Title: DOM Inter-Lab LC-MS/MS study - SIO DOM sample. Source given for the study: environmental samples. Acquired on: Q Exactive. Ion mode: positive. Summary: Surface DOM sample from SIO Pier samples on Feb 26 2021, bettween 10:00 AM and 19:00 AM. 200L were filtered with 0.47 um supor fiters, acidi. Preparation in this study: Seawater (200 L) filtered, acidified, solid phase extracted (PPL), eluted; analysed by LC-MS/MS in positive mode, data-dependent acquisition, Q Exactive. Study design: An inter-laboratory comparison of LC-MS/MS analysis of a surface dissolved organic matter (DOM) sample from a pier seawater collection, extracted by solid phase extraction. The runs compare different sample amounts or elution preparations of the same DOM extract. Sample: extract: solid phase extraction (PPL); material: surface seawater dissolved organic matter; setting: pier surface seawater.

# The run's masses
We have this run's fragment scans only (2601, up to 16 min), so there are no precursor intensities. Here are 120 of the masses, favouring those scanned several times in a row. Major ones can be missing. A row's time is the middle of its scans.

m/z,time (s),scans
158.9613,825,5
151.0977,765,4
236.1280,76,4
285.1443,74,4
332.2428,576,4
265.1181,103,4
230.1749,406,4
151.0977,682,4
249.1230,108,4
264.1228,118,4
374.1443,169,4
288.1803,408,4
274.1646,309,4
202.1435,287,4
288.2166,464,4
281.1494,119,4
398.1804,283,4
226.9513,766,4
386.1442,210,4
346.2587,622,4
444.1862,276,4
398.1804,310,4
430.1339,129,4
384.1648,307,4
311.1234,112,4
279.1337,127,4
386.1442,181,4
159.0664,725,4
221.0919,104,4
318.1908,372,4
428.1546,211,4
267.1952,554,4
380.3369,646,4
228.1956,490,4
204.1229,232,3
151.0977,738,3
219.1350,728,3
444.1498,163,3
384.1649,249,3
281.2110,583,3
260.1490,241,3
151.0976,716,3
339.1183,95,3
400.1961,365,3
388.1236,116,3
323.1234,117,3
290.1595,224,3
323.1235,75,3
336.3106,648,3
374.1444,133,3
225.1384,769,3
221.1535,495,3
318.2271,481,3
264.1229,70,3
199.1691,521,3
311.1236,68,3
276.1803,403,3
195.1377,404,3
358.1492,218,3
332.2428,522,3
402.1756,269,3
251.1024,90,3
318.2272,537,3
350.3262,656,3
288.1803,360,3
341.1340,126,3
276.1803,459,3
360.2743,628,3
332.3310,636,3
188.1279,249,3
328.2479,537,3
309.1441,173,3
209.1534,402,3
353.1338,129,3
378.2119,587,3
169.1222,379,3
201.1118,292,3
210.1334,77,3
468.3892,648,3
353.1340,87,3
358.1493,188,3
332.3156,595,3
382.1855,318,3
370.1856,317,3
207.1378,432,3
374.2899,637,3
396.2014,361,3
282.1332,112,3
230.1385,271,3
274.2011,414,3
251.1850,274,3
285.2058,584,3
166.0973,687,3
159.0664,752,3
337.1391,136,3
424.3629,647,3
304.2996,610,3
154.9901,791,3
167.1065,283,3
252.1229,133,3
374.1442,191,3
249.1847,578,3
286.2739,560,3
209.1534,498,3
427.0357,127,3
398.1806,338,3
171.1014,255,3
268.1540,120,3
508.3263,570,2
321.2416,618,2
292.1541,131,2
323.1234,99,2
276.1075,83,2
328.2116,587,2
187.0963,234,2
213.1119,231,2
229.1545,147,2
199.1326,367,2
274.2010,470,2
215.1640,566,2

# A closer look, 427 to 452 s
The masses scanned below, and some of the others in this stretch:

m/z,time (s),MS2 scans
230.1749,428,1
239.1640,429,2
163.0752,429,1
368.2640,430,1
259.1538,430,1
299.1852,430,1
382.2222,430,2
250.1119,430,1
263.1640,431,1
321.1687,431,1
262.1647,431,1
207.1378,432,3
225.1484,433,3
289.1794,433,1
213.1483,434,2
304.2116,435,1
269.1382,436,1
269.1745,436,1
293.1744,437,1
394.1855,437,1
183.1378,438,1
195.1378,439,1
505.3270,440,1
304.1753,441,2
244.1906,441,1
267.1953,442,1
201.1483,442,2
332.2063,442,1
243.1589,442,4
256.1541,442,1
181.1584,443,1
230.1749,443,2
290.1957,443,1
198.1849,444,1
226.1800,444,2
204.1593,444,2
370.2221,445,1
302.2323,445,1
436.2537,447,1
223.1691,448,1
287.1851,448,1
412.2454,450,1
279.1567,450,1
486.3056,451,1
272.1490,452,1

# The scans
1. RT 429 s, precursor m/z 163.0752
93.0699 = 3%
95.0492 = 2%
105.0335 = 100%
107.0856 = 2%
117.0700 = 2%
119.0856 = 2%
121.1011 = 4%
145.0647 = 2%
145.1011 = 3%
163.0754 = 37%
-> Ion formula C10H11O2+; adduct and structure open.
Peak formulas, by exact mass:
  105.0335: C7H5O+ (C3H6O lost)
  163.0754: C10H11O2+ precursor

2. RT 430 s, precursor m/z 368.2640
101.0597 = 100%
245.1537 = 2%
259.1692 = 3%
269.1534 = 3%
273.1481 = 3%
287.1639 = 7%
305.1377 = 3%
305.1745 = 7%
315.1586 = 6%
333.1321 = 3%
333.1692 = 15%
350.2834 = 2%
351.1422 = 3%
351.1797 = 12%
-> Likely formula C17H34O7 ([M+NH4]+, ion C17H38NO7+).
Peak formulas, by exact mass:
  101.0597: C5H9O2+

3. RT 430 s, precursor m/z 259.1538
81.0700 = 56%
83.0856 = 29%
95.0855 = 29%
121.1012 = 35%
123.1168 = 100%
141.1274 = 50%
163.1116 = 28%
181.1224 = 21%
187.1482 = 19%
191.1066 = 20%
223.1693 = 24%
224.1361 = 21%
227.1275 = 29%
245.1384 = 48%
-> Best ion formula, uncertain: C13H23O5+.
Peak formulas, by exact mass:
  81.0700: C6H9+
  83.0856: C6H11+
  95.0855: C7H11+
  123.1168: C9H15+
  141.1274: C9H17O+
  163.1116: C11H15O+
  181.1224: C11H17O2+ (C2H6O3 lost)
  191.1066: C12H15O2+
  227.1275: C12H19O4+ (CH4O lost)
  245.1384: C12H21O5+ (CH2 lost)

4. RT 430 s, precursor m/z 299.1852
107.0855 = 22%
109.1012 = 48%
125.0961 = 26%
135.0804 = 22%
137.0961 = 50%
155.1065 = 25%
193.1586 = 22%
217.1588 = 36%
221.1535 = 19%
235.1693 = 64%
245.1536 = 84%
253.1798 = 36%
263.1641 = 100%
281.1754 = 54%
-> Ion formula C16H27O5+; adduct and structure open.
Peak formulas, by exact mass:
  107.0855: C8H11+
  109.1012: C8H13+
  125.0961: C8H13O+
  135.0804: C9H11O+
  137.0961: C9H13O+
  155.1065: C9H15O2+
  193.1586: C13H21O+
  217.1588: C15H21O+
  221.1535: C14H21O2+ (C2H6O3 lost)
  235.1693: C15H23O2+ (CH2O2 + H2O lost)
  245.1536: C16H21O2+ (3 H2O lost)
  253.1798: C15H25O3+ (CH2O2 lost)
  263.1641: C16H23O3+ (2 H2O lost)
  281.1754: C16H25O4+ (H2O lost)

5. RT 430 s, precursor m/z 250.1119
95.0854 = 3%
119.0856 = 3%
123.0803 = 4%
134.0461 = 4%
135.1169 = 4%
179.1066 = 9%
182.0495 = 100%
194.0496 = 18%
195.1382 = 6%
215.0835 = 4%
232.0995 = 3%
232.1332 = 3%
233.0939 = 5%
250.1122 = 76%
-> [M+H]+ of C11H15N5S; best candidate, uncertain: N-(3-methylbut-2-enyl)-2-methylsulfanyl-7H-purin-6-amine, CSc1nc(NCC=C(C)C)c2[nH]cnc2n1. A better scan would help confirm this.
Structure candidates for C11H15N5S [M+H]+, most likely first:
  N-(3-methylbut-2-enyl)-2-methylsulfanyl-7H-purin-6-amine, CSc1nc(NCC=C(C)C)c2[nH]cnc2n1: 56%
  something else: 44%
Peak formulas, by exact mass:
  182.0495: C6H8N5S+ (C5H8 lost)
  194.0496: C7H8N5S+ (C4H8 lost)
  250.1122: C11H16N5S+ precursor

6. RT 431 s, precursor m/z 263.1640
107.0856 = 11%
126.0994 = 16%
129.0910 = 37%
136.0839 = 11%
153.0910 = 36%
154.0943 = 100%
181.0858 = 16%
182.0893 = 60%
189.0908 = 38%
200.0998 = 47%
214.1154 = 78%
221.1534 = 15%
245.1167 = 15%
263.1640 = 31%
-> Best ion formula, uncertain: C16H23O3+. Much of the strong signal is not assigned to this ion.

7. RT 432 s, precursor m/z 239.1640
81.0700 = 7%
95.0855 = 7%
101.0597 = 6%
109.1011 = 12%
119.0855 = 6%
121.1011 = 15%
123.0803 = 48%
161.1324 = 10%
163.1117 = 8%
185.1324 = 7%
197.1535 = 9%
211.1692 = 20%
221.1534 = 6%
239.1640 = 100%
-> Ion formula C14H23O3+; adduct and structure open.
Peak formulas, by exact mass:
  81.0700: C6H9+
  95.0855: C7H11+
  101.0597: C5H9O2+
  109.1011: C8H13+
  119.0855: C9H11+
  161.1324: C12H17+ (C2H6O3 lost)
  163.1117: C11H15O+ (C3H8O2 lost)
  185.1324: C14H17+ (3 H2O lost)
  197.1535: C12H21O2+ (C2H2O lost)
  211.1692: C13H23O2+ (CO lost)
  221.1534: C14H21O2+ (H2O lost)
  239.1640: C14H23O3+ precursor

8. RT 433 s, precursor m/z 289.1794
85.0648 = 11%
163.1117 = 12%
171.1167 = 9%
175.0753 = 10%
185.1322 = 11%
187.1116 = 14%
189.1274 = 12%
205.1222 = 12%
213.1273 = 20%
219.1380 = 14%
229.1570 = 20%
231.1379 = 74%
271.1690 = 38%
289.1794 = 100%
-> Ion formula C18H25O3+; adduct and structure open.
Peak formulas, by exact mass:
  85.0648: C5H9O+
  163.1117: C11H15O+
  171.1167: C13H15+
  175.0753: C11H11O2+
  185.1322: C14H17+
  187.1116: C13H15O+
  189.1274: C13H17O+
  205.1222: C13H17O2+ (C5H8O lost)
  213.1273: C15H17O+ (C3H8O2 lost)
  219.1380: C14H19O2+ (C4H6O lost)
  231.1379: C15H19O2+ (C3H6O lost)
  271.1690: C18H23O2+ (H2O lost)
  289.1794: C18H25O3+ precursor

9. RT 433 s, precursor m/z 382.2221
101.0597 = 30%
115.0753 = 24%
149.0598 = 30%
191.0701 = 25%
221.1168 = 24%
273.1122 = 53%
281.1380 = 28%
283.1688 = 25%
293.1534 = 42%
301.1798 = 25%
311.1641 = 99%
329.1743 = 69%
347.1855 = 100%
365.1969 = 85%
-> Likely formula C20H28O6 ([M+NH4]+, ion C20H32NO6+).
Peak formulas, by exact mass:
  101.0597: C5H9O2+
  115.0753: C6H11O2+
  149.0598: C9H9O2+
  191.0701: C11H11O3+
  221.1168: C13H17O3+
  281.1380: C15H21O5+
  283.1688: C19H23O2+
  293.1534: C20H21O2+
  301.1798: C19H25O3+
  311.1641: C20H23O3+
  329.1743: C20H25O4+ (2 H2O + NH3 lost)
  347.1855: C20H27O5+ (H2O + NH3 lost)
  365.1969: C20H29O6+ (NH3 lost)

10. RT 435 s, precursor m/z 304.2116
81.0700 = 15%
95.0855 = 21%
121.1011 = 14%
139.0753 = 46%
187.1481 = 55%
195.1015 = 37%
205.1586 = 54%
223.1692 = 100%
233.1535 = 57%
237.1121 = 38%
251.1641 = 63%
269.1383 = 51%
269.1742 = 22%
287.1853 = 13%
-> Likely formula C15H26O5 ([M+NH4]+, ion C15H30NO5+).
Peak formulas, by exact mass:
  81.0700: C6H9+
  95.0855: C7H11+
  139.0753: C8H11O2+
  187.1481: C14H19+
  205.1586: C14H21O+
  223.1692: C14H23O2+
  233.1535: C15H21O2+
  251.1641: C15H23O3+ (2 H2O + NH3 lost)
  269.1742: C15H25O4+ (H2O + NH3 lost)
  287.1853: C15H27O5+ (NH3 lost)

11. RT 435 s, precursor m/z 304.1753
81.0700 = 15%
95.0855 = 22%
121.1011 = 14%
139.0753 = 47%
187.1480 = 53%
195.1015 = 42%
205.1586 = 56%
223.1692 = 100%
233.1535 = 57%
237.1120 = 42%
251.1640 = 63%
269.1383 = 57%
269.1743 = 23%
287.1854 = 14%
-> Best ion formula, uncertain: C14H26NO6+. Another ion of the same compound would help confirm this.

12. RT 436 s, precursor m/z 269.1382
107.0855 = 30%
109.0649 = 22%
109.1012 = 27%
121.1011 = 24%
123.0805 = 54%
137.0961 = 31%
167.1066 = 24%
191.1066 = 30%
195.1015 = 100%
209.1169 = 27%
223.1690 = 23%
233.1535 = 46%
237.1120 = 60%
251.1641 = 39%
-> Ion formula C14H21O5+; adduct and structure open. May be an in-source fragment.
Peak formulas, by exact mass:
  107.0855: C8H11+
  109.0649: C7H9O+
  109.1012: C8H13+
  137.0961: C9H13O+
  167.1066: C10H15O2+
  191.1066: C12H15O2+ (C2H6O3 lost)
  195.1015: C11H15O3+ (C3H6O2 lost)
  209.1169: C12H17O3+ (C2H4O2 lost)
  237.1120: C13H17O4+ (CH4O lost)

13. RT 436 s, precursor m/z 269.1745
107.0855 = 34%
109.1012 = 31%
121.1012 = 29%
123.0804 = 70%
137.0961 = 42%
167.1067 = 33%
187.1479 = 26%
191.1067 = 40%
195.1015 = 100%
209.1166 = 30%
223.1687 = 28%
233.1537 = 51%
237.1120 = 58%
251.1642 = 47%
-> Ion formula C15H25O4+; adduct and structure open.
Peak formulas, by exact mass:
  107.0855: C8H11+
  109.1012: C8H13+
  137.0961: C9H13O+
  167.1067: C10H15O2+
  187.1479: C14H19+
  191.1067: C12H15O2+
  195.1015: C11H15O3+ (C4H10O lost)
  209.1166: C12H17O3+ (C3H8O lost)
  223.1687: C14H23O2+ (CH2O2 lost)
  233.1537: C15H21O2+ (2 H2O lost)
  251.1642: C15H23O3+ (H2O lost)

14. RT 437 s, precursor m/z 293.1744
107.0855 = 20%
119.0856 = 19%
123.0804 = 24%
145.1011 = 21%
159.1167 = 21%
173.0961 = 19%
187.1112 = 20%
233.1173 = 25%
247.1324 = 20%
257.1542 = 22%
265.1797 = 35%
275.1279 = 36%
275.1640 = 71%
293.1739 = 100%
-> Ion formula C17H25O4+; adduct and structure open.
Peak formulas, by exact mass:
  107.0855: C8H11+
  119.0856: C9H11+
  145.1011: C11H13+
  159.1167: C12H15+
  173.0961: C12H13O+
  187.1112: C13H15O+
  233.1173: C14H17O3+ (C3H8O lost)
  247.1324: C15H19O3+ (C2H6O lost)
  257.1542: C17H21O2+ (2 H2O lost)
  265.1797: C16H25O3+ (CO lost)
  275.1640: C17H23O3+ (H2O lost)
  293.1739: C17H25O4+ precursor

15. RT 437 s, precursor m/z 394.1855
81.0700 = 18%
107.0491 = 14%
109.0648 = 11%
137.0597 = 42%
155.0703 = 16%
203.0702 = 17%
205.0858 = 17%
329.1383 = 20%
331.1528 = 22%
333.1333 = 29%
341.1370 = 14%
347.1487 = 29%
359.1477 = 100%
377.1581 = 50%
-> Likely formula C20H24O7 ([M+NH4]+, ion C20H28NO7+).
Peak formulas, by exact mass:
  81.0700: C6H9+
  107.0491: C7H7O+
  109.0648: C7H9O+
  137.0597: C8H9O2+
  155.0703: C8H11O3+
  203.0702: C12H11O3+
  205.0858: C12H13O3+
  329.1383: C19H21O5+
  333.1333: C18H21O6+ (C2H7NO lost)
  347.1487: C19H23O6+ (CH5NO lost)
  359.1477: C20H23O6+ (H2O + NH3 lost)

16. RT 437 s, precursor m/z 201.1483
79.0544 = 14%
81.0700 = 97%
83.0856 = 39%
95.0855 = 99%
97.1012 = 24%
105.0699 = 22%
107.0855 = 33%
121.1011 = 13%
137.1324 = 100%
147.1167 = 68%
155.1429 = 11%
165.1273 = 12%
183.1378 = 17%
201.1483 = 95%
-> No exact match. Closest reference: Brassylic acid, O=C(O)CCCCCCCCCCCC(=O)O ([M+H-H2O]+ 227.1642), shifted by -26.0157 (-C2H2). That gives C11H21O3+. Treat the relationship as a lead only.
Peak formulas, by exact mass:
  79.0544: C6H7+
  81.0700: C6H9+
  83.0856: C6H11+
  95.0855: C7H11+
  97.1012: C7H13+
  105.0699: C8H9+
  107.0855: C8H11+
  137.1324: C10H17+ (CH2O2 + H2O lost)
  147.1167: C11H15+ (3 H2O lost)
  155.1429: C10H19O+ (CH2O2 lost)
  165.1273: C11H17O+ (2 H2O lost)
  183.1378: C11H19O2+ (H2O lost)
  201.1483: C11H21O3+ precursor

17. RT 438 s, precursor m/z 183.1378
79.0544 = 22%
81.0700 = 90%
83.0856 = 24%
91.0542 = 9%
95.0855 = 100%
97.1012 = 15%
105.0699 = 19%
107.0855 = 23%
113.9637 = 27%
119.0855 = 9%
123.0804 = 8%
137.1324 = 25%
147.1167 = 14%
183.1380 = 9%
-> Ion formula C11H19O2+; adduct and structure open.
Peak formulas, by exact mass:
  79.0544: C6H7+
  81.0700: C6H9+
  83.0856: C6H11+
  91.0542: C7H7+
  95.0855: C7H11+ (C4H8O2 lost)
  97.1012: C7H13+ (C4H6O2 lost)
  105.0699: C8H9+
  107.0855: C8H11+ (C3H8O2 lost)
  119.0855: C9H11+
  137.1324: C10H17+ (CH2O2 lost)
  147.1167: C11H15+ (2 H2O lost)
  183.1380: C11H19O2+ precursor

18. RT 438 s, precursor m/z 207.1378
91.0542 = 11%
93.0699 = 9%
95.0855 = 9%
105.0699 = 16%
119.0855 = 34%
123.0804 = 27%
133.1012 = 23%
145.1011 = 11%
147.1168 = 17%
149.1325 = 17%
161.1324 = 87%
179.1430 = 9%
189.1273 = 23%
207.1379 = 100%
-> Ion formula C13H19O2+; adduct and structure open.
Peak formulas, by exact mass:
  91.0542: C7H7+
  93.0699: C7H9+
  95.0855: C7H11+
  105.0699: C8H9+
  119.0855: C9H11+ (C4H8O2 lost)
  133.1012: C10H13+ (C3H6O2 lost)
  145.1011: C11H13+ (C2H6O2 lost)
  147.1168: C11H15+ (C2H4O2 lost)
  149.1325: C11H17+ (C2H2O2 lost)
  161.1324: C12H17+ (CH2O2 lost)
  179.1430: C12H19O+ (CO lost)
  189.1273: C13H17O+ (H2O lost)
  207.1379: C13H19O2+ precursor

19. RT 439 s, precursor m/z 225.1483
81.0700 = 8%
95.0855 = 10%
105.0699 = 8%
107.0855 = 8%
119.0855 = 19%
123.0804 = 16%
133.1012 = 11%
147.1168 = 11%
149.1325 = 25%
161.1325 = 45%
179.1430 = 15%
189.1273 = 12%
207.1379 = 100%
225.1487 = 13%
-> Ion formula C13H21O3+; adduct and structure open.
Peak formulas, by exact mass:
  81.0700: C6H9+
  95.0855: C7H11+
  105.0699: C8H9+
  107.0855: C8H11+
  119.0855: C9H11+
  133.1012: C10H13+ (C3H8O3 lost)
  147.1168: C11H15+ (C2H6O3 lost)
  149.1325: C11H17+ (C2H4O3 lost)
  161.1325: C12H17+ (CH2O2 + H2O lost)
  179.1430: C12H19O+ (CH2O2 lost)
  189.1273: C13H17O+ (2 H2O lost)
  207.1379: C13H19O2+ (H2O lost)
  225.1487: C13H21O3+ precursor

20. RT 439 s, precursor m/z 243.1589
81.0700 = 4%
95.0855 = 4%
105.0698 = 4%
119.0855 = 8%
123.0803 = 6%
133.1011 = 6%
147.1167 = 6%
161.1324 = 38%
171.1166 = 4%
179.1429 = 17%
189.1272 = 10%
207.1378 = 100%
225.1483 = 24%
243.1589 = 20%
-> Ion formula C13H23O4+; adduct and structure open.
Peak formulas, by exact mass:
  95.0855: C7H11+
  119.0855: C9H11+
  133.1011: C10H13+
  147.1167: C11H15+
  161.1324: C12H17+
  179.1429: C12H19O+ (CH2O2 + H2O lost)
  189.1272: C13H17O+ (3 H2O lost)
  207.1378: C13H19O2+ (2 H2O lost)
  225.1483: C13H21O3+ (H2O lost)
  243.1589: C13H23O4+ precursor

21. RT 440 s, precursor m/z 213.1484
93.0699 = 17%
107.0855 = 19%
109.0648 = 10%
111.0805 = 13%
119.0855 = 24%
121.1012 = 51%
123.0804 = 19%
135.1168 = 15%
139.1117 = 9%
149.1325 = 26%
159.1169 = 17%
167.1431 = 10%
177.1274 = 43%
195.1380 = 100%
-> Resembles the [M+H]+ spectrum of Loliolide (CC1(C)CC(O)CC2(C)OC(=O)C=C12, m/z 197.1172); the precursor differs by +CH4. So [M+H]+ of C12H20O3. The formula is firmer than the structure.
Peak formulas, by exact mass:
  93.0699: C7H9+
  107.0855: C8H11+
  109.0648: C7H9O+
  111.0805: C7H11O+
  119.0855: C9H11+
  135.1168: C10H15+ (C2H6O3 lost)
  139.1117: C9H15O+ (C3H6O2 lost)
  149.1325: C11H17+ (CH2O2 + H2O lost)
  159.1169: C12H15+ (3 H2O lost)
  167.1431: C11H19O+ (CH2O2 lost)
  177.1274: C12H17O+ (2 H2O lost)
  195.1380: C12H19O2+ (H2O lost)

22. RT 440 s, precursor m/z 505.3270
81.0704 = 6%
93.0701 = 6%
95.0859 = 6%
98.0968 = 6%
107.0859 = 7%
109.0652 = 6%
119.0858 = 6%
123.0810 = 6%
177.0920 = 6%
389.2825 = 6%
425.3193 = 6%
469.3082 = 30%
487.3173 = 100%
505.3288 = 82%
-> Likely formula C28H44N2O6 ([M+H]+, ion C28H45N2O6+).
Peak formulas, by exact mass:
  81.0704: C6H9+
  93.0701: C7H9+
  95.0859: C7H11+
  98.0968: C6H12N+
  107.0859: C8H11+
  109.0652: C7H9O+
  119.0858: C9H11+
  487.3173: C28H43N2O5+ (H2O lost)
  505.3288: C28H45N2O6+ precursor

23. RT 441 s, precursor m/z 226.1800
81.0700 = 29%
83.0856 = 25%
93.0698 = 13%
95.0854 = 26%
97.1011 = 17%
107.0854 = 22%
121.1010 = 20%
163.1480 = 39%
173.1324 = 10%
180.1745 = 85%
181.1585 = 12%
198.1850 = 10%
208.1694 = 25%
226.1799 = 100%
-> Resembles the [M+H-H2O]+ spectrum of Brassylic acid (O=C(O)CCCCCCCCCCCC(=O)O, m/z 227.1642); the precursor differs by +HN -O. That gives C13H24NO2+. Probably O replaced by NH (such as acid to amide); the site is not known. The formula is firmer than the structure.
Peak formulas, by exact mass:
  81.0700: C6H9+
  83.0856: C6H11+
  93.0698: C7H9+
  95.0854: C7H11+
  97.1011: C7H13+
  107.0854: C8H11+
  163.1480: C12H19+ (CH5NO2 lost)
  173.1324: C13H17+ (2 H2O + NH3 lost)
  180.1745: C12H22N+ (CH2O2 lost)
  181.1585: C12H21O+ (CH3NO lost)
  208.1694: C13H22NO+ (H2O lost)
  226.1799: C13H24NO2+ precursor

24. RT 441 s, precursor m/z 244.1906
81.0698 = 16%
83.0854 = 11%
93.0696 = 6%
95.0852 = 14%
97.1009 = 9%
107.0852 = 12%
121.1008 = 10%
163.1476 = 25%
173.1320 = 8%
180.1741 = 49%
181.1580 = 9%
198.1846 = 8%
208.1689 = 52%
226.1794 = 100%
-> Likely formula C13H25NO3 ([M+H]+, ion C13H26NO3+). Likely class: Fatty Acyls.
Structure candidates for C13H25NO3 [M+H]+, most likely first:
  13-amino-13-oxotridecanoic acid, NC(=O)CCCCCCCCCCCC(=O)O (in silico): 21%
  something else: 79%
Peak formulas, by exact mass:
  81.0698: C6H9+
  83.0854: C6H11+
  93.0696: C7H9+
  95.0852: C7H11+
  97.1009: C7H13+
  107.0852: C8H11+
  163.1476: C12H19+
  173.1320: C13H17+
  180.1741: C12H22N+ (CH2O2 + H2O lost)
  181.1580: C12H21O+ (CH5NO2 lost)
  198.1846: C12H24NO+ (CH2O2 lost)
  208.1689: C13H22NO+ (2 H2O lost)
  226.1794: C13H24NO2+ (H2O lost)

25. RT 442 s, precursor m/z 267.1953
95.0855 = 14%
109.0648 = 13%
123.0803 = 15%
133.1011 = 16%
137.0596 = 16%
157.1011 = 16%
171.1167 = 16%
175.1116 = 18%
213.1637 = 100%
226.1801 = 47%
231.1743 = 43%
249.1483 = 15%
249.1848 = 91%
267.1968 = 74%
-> Likely formula C16H26O3 ([M+H]+, ion C16H27O3+).
Peak formulas, by exact mass:
  95.0855: C7H11+
  109.0648: C7H9O+
  133.1011: C10H13+
  137.0596: C8H9O2+
  171.1167: C13H15+
  213.1637: C16H21+ (3 H2O lost)
  231.1743: C16H23O+ (2 H2O lost)
  249.1848: C16H25O2+ (H2O lost)
  267.1968: C16H27O3+ precursor

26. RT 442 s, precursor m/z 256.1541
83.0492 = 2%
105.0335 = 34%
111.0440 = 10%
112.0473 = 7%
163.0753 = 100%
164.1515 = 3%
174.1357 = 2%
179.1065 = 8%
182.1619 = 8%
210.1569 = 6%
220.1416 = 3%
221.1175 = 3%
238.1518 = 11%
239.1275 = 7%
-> Best ion formula, uncertain: C13H22NO4+.
Peak formulas, by exact mass:
  105.0335: C7H5O+
  111.0440: C6H7O2+
  163.0753: C10H11O2+
  179.1065: C11H15O2+ (C2H7NO2 lost)
  239.1275: C13H19O4+ (NH3 lost)

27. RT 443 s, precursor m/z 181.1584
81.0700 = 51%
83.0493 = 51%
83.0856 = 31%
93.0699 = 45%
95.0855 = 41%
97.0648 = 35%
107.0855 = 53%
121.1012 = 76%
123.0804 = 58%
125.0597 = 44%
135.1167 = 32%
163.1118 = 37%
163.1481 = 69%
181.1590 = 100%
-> Ion formula C12H21O+; adduct and structure open.
Peak formulas, by exact mass:
  81.0700: C6H9+
  83.0493: C5H7O+ (C7H14 lost)
  83.0856: C6H11+ (C6H10O lost)
  93.0699: C7H9+ (C5H12O lost)
  95.0855: C7H11+ (C5H10O lost)
  97.0648: C6H9O+ (C6H12 lost)
  107.0855: C8H11+ (C4H10O lost)
  135.1167: C10H15+ (C2H6O lost)
  163.1481: C12H19+ (H2O lost)
  181.1590: C12H21O+ precursor

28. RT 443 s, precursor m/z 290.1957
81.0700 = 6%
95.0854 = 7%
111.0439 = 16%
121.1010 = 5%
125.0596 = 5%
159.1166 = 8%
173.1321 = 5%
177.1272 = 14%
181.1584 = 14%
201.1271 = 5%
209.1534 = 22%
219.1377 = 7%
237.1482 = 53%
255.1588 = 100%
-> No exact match. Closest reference: 4-Oxododecanedioic acid, O=C(O)CCCCCCCC(=O)CCC(=O)O ([M+NH4]+ 262.1649), shifted by +28.0313 (+C2H4). That gives C14H24O5 ([M+NH4]+). Treat the relationship as a lead only.
Peak formulas, by exact mass:
  95.0854: C7H11+
  111.0439: C6H7O2+
  125.0596: C7H9O2+
  173.1321: C13H17+
  177.1272: C12H17O+
  181.1584: C12H21O+
  201.1271: C14H17O+
  209.1534: C13H21O2+
  219.1377: C14H19O2+
  237.1482: C14H21O3+ (2 H2O + NH3 lost)
  255.1588: C14H23O4+ (H2O + NH3 lost)

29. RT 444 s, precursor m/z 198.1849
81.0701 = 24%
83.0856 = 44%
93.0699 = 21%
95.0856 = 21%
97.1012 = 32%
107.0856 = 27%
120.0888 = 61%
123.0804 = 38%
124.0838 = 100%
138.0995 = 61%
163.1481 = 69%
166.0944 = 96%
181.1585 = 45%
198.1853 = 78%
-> Ion formula C12H24NO+; adduct and structure open.

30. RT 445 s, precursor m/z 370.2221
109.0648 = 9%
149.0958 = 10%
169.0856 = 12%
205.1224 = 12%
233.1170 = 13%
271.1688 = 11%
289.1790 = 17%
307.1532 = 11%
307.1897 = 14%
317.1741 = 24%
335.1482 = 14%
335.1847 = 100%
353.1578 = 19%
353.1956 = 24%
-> Likely formula C19H28O6 ([M+NH4]+, ion C19H32NO6+).
Peak formulas, by exact mass:
  109.0648: C7H9O+
  149.0958: C10H13O+
  169.0856: C9H13O3+
  205.1224: C13H17O2+
  271.1688: C18H23O2+
  289.1790: C18H25O3+
  307.1532: C17H23O5+
  307.1897: C18H27O4+ (CH5NO2 lost)
  317.1741: C19H25O4+ (2 H2O + NH3 lost)
  335.1847: C19H27O5+ (H2O + NH3 lost)
  353.1956: C19H29O6+ (NH3 lost)

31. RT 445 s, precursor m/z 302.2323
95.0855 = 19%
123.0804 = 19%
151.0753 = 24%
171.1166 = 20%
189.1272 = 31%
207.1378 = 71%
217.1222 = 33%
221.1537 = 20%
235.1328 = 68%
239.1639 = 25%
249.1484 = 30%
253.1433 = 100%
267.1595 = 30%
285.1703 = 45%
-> Best ion formula, uncertain: C16H32NO4+.
Peak formulas, by exact mass:
  95.0855: C7H11+
  151.0753: C9H11O2+
  171.1166: C13H15+
  189.1272: C13H17O+
  207.1378: C13H19O2+
  221.1537: C14H21O2+
  239.1639: C14H23O3+

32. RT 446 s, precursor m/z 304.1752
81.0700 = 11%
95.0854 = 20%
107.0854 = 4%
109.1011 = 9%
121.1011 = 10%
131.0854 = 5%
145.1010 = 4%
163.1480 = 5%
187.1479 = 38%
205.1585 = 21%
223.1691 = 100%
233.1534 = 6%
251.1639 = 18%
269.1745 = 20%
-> Best ion formula, uncertain: C14H26NO6+. Another ion of the same compound would help confirm this.

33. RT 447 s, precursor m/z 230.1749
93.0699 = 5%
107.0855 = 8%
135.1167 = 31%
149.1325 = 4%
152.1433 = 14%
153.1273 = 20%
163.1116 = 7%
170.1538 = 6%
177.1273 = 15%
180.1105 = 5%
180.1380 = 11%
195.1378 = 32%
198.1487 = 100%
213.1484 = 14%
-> Ion formula C12H24NO3+; adduct and structure open. Likely class: Fatty Acyls.
Peak formulas, by exact mass:
  93.0699: C7H9+
  107.0855: C8H11+
  135.1167: C10H15+
  149.1325: C11H17+
  152.1433: C10H18N+ (C2H6O3 lost)
  153.1273: C10H17O+ (C2H7NO2 lost)
  163.1116: C11H15O+
  170.1538: C10H20NO+ (C2H4O2 lost)
  177.1273: C12H17O+ (2 H2O + NH3 lost)
  180.1380: C11H18NO+
  195.1378: C12H19O2+ (H2O + NH3 lost)
  198.1487: C11H20NO2+ (CH4O lost)
  213.1484: C12H21O3+ (NH3 lost)

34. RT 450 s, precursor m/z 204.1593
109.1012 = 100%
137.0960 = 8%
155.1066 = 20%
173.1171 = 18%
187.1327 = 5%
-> Ion formula C10H22NO3+; adduct and structure open.
Peak formulas, by exact mass:
  109.1012: C8H13+
  137.0960: C9H13O+
  155.1066: C9H15O2+
  173.1171: C9H17O3+ (CH5N lost)
  187.1327: C10H19O3+ (NH3 lost)

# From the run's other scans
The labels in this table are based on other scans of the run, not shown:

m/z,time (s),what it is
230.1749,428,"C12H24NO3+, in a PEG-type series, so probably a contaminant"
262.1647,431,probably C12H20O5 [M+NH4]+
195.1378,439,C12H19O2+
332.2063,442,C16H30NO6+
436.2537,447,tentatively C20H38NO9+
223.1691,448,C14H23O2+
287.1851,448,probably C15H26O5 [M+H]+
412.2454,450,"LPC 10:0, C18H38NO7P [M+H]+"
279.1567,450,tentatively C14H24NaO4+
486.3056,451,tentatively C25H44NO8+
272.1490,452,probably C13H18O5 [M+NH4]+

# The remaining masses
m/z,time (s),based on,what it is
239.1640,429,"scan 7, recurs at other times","C14H23O3+ (perhaps background, or a peak's tail)"
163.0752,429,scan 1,C10H11O2+
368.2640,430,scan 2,probably C17H34O7 [M+NH4]+
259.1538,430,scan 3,tentatively C13H23O5+
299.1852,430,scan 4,C16H27O5+
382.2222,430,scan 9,probably C20H28O6 [M+NH4]+
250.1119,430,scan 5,"tentatively N-(3-methylbut-2-enyl)-2-methylsulfanyl-7H-purin-6-amine, C11H15N5S [M+H]+"
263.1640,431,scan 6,tentatively C16H23O3+ (the spectrum may be mixed)
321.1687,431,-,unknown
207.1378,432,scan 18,C13H19O2+
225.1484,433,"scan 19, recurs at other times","C13H21O3+ (perhaps background, or a peak's tail)"
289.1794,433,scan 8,C18H25O3+
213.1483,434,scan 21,probably C12H20O3 [M+H]+
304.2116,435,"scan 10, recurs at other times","probably C15H26O5 [M+NH4]+ (perhaps background, or a peak's tail)"
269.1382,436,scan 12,C14H21O5+
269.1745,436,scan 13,C15H25O4+
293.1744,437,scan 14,C17H25O4+
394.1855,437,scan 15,probably C20H24O7 [M+NH4]+
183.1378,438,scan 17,C11H19O2+
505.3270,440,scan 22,probably C28H44N2O6 [M+H]+
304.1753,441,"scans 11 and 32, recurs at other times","tentatively C14H26NO6+ (perhaps background, or a peak's tail)"
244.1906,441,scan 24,probably C13H25NO3 [M+H]+
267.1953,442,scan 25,probably C16H26O3 [M+H]+
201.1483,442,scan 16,C11H21O3+
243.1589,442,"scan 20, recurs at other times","C13H23O4+ (perhaps background, or a peak's tail)"
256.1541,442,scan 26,tentatively C13H22NO4+
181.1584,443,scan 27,C12H21O+
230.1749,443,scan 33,"C12H24NO3+, in a PEG-type series, so probably a contaminant"
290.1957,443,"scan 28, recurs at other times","probably C14H24O5 [M+NH4]+ (perhaps background, or a peak's tail)"
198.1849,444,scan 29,probably C12H24NO+
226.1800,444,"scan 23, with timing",probably [M+H-H2O]+ of the molecule that gives 244.1906 (C13H25NO3)
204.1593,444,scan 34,C10H22NO3+
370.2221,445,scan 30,probably C19H28O6 [M+NH4]+
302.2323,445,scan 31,tentatively C16H32NO4+

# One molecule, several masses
- At 441 s, 2 masses probably come from one molecule, C13H25NO3: 244.1906 [M+H]+ and 226.1800 [M+H-H2O]+.